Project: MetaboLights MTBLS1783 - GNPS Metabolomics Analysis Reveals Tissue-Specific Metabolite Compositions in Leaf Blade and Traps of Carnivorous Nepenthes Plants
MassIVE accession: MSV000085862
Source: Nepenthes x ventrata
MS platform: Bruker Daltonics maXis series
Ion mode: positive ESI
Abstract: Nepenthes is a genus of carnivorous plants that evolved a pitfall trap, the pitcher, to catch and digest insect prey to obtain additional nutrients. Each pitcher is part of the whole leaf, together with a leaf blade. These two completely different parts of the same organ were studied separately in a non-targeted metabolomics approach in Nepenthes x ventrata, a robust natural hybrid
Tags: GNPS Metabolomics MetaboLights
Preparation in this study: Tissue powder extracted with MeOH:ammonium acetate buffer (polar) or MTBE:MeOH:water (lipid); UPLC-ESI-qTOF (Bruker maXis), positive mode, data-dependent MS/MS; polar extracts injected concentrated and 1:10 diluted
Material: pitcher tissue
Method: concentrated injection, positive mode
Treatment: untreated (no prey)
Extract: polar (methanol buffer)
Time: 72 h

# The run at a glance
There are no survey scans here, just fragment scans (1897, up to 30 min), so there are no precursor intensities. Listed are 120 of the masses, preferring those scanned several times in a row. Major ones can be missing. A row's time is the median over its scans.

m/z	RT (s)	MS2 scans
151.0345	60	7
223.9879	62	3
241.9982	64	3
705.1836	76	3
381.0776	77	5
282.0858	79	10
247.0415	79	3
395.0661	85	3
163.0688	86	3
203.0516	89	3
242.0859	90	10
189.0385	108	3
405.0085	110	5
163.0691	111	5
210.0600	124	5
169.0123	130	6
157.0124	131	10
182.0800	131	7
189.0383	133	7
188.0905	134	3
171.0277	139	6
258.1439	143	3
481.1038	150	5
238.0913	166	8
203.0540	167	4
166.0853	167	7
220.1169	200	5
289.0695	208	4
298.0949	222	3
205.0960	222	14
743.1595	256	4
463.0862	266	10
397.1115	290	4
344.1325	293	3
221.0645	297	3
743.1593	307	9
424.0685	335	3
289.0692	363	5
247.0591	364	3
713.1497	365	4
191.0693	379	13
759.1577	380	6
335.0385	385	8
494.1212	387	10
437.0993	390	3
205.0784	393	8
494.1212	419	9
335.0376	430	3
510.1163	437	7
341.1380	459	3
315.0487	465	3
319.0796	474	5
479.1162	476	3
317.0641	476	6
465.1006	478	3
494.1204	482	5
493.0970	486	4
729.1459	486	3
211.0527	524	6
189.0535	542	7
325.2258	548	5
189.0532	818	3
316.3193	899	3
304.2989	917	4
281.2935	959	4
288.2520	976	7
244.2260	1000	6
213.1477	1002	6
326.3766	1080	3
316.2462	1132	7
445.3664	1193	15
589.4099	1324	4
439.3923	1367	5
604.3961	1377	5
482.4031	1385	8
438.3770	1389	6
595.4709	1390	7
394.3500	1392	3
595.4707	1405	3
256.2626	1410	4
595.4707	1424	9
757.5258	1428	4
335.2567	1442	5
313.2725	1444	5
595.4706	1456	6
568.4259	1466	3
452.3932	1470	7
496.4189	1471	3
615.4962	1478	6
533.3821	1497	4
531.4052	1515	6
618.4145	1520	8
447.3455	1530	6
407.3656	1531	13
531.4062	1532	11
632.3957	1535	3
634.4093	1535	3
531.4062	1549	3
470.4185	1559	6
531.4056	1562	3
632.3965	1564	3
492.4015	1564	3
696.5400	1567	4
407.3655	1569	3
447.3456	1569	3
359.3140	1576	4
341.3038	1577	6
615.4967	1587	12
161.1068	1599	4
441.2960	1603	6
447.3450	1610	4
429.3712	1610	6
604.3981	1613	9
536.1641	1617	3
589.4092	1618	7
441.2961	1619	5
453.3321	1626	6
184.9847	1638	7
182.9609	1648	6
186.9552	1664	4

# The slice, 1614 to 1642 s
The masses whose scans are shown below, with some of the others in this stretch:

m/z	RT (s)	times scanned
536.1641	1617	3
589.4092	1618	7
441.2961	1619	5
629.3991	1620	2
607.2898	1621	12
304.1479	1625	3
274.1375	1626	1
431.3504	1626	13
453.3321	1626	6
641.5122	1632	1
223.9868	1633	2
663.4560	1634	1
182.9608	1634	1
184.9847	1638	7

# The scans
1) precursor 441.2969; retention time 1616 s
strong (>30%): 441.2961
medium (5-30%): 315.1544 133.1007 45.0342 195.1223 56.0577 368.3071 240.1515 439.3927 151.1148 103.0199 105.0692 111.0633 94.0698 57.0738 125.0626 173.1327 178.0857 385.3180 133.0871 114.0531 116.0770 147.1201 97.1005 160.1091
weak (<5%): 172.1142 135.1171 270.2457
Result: Best ion formula, uncertain: C26H42NaO4+. A better scan would help confirm this.

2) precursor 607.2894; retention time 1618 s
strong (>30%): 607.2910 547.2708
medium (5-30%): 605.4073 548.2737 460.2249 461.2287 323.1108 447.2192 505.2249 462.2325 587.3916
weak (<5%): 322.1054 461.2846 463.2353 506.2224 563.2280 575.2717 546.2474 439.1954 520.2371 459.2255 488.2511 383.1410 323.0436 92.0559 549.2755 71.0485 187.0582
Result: Best ion formula, uncertain: C36H39N4O5+. A better scan would help confirm this.
Peak assignments: 71.0485 = C4H7O+ | 439.1954 = C23H27N4O5+ | 447.2192 = C29H27N4O+ | 459.2255 = C28H31N2O4+ | 461.2287 = C29H33O5+ | 461.2846 = C34H37O+ | 462.2325 = C31H30N2O2+• | 488.2511 = C29H34N3O4+ | 505.2249 = C31H29N4O3+ | 506.2224 = C35H28N3O+ | 547.2708 = C34H35N4O3+ (C2H4O2 lost) | 563.2280 = C33H31N4O5+ (C3H8 lost) | 607.2910 = precursor

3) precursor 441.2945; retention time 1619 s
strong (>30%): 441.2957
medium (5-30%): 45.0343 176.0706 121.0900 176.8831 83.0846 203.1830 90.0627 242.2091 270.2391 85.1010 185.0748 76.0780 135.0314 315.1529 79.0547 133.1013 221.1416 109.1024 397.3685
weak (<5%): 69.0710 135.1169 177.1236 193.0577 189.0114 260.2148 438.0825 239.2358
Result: Best ion formula, uncertain: C26H42NaO4+. A better scan would help confirm this.

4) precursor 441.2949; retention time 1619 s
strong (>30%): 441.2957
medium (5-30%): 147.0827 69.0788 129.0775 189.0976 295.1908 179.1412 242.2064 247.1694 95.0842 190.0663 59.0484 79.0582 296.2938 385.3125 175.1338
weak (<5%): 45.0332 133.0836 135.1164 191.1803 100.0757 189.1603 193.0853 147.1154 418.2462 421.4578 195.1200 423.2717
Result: Best ion formula, uncertain: C26H42NaO4+. A better scan would help confirm this.

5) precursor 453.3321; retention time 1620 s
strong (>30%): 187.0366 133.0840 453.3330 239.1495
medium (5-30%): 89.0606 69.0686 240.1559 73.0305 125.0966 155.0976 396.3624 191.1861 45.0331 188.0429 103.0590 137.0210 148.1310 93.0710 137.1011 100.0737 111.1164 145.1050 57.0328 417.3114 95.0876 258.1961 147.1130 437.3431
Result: Best ion formula, uncertain: C30H45O3+. A better scan would help confirm this. Some main peaks are unassigned, so the spectrum may be mixed.

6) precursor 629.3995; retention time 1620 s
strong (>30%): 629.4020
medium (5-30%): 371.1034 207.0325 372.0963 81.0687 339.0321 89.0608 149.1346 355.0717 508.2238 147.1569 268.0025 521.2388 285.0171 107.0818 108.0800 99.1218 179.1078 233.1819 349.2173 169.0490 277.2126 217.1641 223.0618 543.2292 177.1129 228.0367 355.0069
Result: Low-mass fragments fit 108.0800 C7H10N+. Formula: undetermined. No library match.

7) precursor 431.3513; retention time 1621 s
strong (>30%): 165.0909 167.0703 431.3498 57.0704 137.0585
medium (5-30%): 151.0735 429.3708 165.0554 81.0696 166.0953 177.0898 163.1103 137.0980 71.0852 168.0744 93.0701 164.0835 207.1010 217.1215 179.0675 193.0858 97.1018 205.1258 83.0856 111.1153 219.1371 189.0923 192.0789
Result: Best ion formula, uncertain: C28H47O3+.
Peak assignments: 57.0704 = C4H9+ | 71.0852 = C5H11+ | 81.0696 = C6H9+ | 83.0856 = C6H11+ | 93.0701 = C7H9+ | 97.1018 = C7H13+ | 137.0585 = C8H9O2+ | 164.0835 = C10H12O2+• | 165.0554 = C9H9O3+ | 165.0909 = C10H13O2+ | 167.0703 = C9H11O3+ | 177.0898 = C11H13O2+ | 193.0858 = C11H13O3+ | 207.1010 = C12H15O3+ | 217.1215 = C14H17O2+ | 219.1371 = C14H19O2+ | 431.3498 = precursor
Chance of each structure for C28H46O3 [M+H]+: CC(=CCC1=C(O)C(C)=C(C)C(=O)C1=O)CCCC(C)CCCC(C)CCCC(C)C (9%) | CC1=C(C)C2=C(CCC(C)(CCCC(C)CCCC(C)CCCC(C)C)O2)C(=O)C1=O (7%) | COC1=C(CC=C(C)CCCC(C)CCCC(C)CCCC(C)C)C(=O)C(C)=CC1=O (4%) | Cc1c(O)cc2c(c1C)OC(C)(CCCC(C)CCCC(C)CCCC(C)C)CC2=O (3%) | something else (77%)

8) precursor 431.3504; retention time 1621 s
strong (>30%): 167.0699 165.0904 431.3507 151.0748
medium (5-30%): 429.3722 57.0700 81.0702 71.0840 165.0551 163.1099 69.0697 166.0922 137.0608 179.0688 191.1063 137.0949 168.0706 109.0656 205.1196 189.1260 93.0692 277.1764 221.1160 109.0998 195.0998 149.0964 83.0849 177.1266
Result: Ion formula C28H47O3+; adduct and structure open. A better scan would help confirm this.
Peak assignments: 57.0700 = C4H9+ | 69.0697 = C5H9+ | 81.0702 = C6H9+ | 83.0849 = C6H11+ | 93.0692 = C7H9+ | 109.0656 = C7H9O+ | 137.0949 = C9H13O+ | 149.0964 = C10H13O+ | 151.0748 = C9H11O2+ | 165.0551 = C9H9O3+ | 165.0904 = C10H13O2+ | 167.0699 = C9H11O3+ | 177.1266 = C12H17O+ | 179.0688 = C10H11O3+ | 189.1260 = C13H17O+ | 191.1063 = C12H15O2+ | 221.1160 = C13H17O3+ | 431.3507 = precursor

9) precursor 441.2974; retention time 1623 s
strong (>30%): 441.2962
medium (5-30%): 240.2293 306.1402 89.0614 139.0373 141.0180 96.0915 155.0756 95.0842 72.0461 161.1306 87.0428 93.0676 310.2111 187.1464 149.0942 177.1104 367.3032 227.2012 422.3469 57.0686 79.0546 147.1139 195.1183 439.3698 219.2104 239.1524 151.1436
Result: Best ion formula, uncertain: C26H42NaO4+. A better scan would help confirm this.

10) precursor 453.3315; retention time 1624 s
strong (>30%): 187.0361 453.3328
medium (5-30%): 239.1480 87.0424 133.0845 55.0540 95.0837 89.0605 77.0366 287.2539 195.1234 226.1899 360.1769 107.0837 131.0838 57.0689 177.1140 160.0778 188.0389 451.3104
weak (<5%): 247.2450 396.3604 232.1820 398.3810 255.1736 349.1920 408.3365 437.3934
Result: Best ion formula, uncertain: C28H46NaO3+. Another ion of the same compound would help confirm this.
Peak assignments: 55.0540 = C4H7+ | 57.0689 = C4H9+ | 187.0361 = C9H8NaO3+ | 453.3328 = precursor

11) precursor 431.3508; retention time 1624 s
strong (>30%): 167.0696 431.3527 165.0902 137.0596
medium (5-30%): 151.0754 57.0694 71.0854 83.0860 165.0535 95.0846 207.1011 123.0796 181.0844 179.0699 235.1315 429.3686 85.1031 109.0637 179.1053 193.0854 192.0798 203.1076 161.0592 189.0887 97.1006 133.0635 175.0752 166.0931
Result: Best ion formula, uncertain: C28H47O3+.
Peak assignments: 57.0694 = C4H9+ | 71.0854 = C5H11+ | 83.0860 = C6H11+ | 95.0846 = C7H11+ | 97.1006 = C7H13+ | 109.0637 = C7H9O+ | 123.0796 = C8H11O+ | 133.0635 = C9H9O+ | 137.0596 = C8H9O2+ | 151.0754 = C9H11O2+ | 161.0592 = C10H9O2+ | 165.0535 = C9H9O3+ | 165.0902 = C10H13O2+ | 167.0696 = C9H11O3+ | 175.0752 = C11H11O2+ | 179.0699 = C10H11O3+ | 179.1053 = C11H15O2+ | 181.0844 = C10H13O3+ | 193.0854 = C11H13O3+ | 203.1076 = C13H15O2+ | 207.1011 = C12H15O3+ | 235.1315 = C14H19O3+ | 431.3527 = precursor
Chance of each structure for C28H46O3 [M+H]+: CC(=CCC1=C(O)C(C)=C(C)C(=O)C1=O)CCCC(C)CCCC(C)CCCC(C)C (9%) | CC1=C(C)C2=C(CCC(C)(CCCC(C)CCCC(C)CCCC(C)C)O2)C(=O)C1=O (7%) | COC1=C(CC=C(C)CCCC(C)CCCC(C)CCCC(C)C)C(=O)C(C)=CC1=O (4%) | Cc1c(O)cc2c(c1C)OC(C)(CCCC(C)CCCC(C)CCCC(C)C)CC2=O (3%) | something else (77%)

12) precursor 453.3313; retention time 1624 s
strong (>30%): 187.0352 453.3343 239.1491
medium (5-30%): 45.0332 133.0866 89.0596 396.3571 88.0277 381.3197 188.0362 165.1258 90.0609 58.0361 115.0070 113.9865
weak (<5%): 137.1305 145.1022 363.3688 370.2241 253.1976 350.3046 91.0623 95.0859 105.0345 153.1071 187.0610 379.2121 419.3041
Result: Low-mass fragments fit 133.0866 C6H13O3+, 89.0596 C4H9O2+, 45.0332 C2H5O+. Possible markers: 133.0866 (polyethylene glycol unit). Formula: undetermined. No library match.

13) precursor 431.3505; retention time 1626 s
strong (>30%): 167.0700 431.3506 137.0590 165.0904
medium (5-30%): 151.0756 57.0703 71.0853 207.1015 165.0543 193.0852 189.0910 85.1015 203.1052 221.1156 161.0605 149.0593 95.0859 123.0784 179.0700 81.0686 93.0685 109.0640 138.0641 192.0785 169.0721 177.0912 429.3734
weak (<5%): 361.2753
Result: Best ion formula, uncertain: C28H47O3+.
Peak assignments: 57.0703 = C4H9+ | 71.0853 = C5H11+ | 85.1015 = C6H13+ | 95.0859 = C7H11+ | 109.0640 = C7H9O+ | 137.0590 = C8H9O2+ | 149.0593 = C9H9O2+ | 151.0756 = C9H11O2+ | 161.0605 = C10H9O2+ | 165.0543 = C9H9O3+ | 165.0904 = C10H13O2+ | 167.0700 = C9H11O3+ | 177.0912 = C11H13O2+ | 179.0700 = C10H11O3+ | 189.0910 = C12H13O2+ | 193.0852 = C11H13O3+ | 203.1052 = C13H15O2+ | 207.1015 = C12H15O3+ | 221.1156 = C13H17O3+ | 361.2753 = C23H37O3+ (C5H10 lost) | 431.3506 = precursor
Chance of each structure for C28H46O3 [M+H]+: CC(=CCC1=C(O)C(C)=C(C)C(=O)C1=O)CCCC(C)CCCC(C)CCCC(C)C (9%) | CC1=C(C)C2=C(CCC(C)(CCCC(C)CCCC(C)CCCC(C)C)O2)C(=O)C1=O (7%) | COC1=C(CC=C(C)CCCC(C)CCCC(C)CCCC(C)C)C(=O)C(C)=CC1=O (4%) | Cc1c(O)cc2c(c1C)OC(C)(CCCC(C)CCCC(C)CCCC(C)C)CC2=O (3%) | something else (77%)

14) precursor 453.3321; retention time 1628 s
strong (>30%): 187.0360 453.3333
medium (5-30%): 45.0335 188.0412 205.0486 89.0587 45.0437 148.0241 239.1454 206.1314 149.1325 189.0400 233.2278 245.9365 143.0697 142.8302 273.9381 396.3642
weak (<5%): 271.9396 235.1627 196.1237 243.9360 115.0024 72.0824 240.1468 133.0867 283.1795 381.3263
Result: Low-mass fragments fit 149.1325 C11H17+, 89.0587 C4H9O2+, 45.0335 C2H5O+. Formula: undetermined. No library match.

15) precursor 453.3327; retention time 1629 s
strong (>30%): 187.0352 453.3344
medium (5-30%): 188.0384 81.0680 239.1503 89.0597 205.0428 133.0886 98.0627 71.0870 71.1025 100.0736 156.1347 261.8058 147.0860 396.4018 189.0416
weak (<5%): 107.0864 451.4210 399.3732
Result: Best ion formula, uncertain: C30H45O3+. A better scan would help confirm this. Some main peaks are unassigned, so the spectrum may be mixed.

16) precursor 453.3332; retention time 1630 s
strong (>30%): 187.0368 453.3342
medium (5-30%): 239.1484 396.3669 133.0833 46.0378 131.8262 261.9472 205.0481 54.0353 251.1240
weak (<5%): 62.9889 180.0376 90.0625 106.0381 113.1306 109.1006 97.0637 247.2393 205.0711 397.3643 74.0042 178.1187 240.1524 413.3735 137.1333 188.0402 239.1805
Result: Best ion formula, uncertain: C30H45O3+. A better scan would help confirm this. Some main peaks are unassigned, so the spectrum may be mixed.

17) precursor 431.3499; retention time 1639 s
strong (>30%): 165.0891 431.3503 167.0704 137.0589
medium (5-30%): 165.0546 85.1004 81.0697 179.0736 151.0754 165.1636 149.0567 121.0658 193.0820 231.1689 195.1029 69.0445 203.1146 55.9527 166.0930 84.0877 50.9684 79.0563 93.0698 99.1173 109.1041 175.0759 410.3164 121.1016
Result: Best ion formula, uncertain: C28H47O3+.

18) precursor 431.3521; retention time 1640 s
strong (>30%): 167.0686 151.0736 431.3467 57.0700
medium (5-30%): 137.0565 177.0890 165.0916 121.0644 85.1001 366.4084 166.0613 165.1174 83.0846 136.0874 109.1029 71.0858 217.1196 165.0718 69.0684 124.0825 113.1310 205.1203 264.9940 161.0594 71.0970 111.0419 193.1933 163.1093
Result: Low-mass fragments fit 165.0916 C10H13O2+, 85.1001 C6H13+, 83.0846 C6H11+, 71.0858 C5H11+, 57.0700 C4H9+. Formula: undetermined. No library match.

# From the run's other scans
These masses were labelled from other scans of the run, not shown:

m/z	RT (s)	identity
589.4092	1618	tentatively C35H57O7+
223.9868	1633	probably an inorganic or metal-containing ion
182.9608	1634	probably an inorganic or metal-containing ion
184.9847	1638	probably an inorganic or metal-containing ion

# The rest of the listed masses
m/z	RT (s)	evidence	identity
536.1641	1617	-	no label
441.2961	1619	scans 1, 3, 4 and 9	tentatively C26H42NaO4+
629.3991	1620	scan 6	no label
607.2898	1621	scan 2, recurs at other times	tentatively C36H39N4O5+ (perhaps background, or a peak's tail)
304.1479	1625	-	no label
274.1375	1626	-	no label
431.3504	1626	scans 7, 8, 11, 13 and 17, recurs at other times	tentatively C28H47O3+ (perhaps background, or a peak's tail)
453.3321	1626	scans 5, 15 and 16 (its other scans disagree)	tentatively C30H45O3+ (the spectrum may be mixed)
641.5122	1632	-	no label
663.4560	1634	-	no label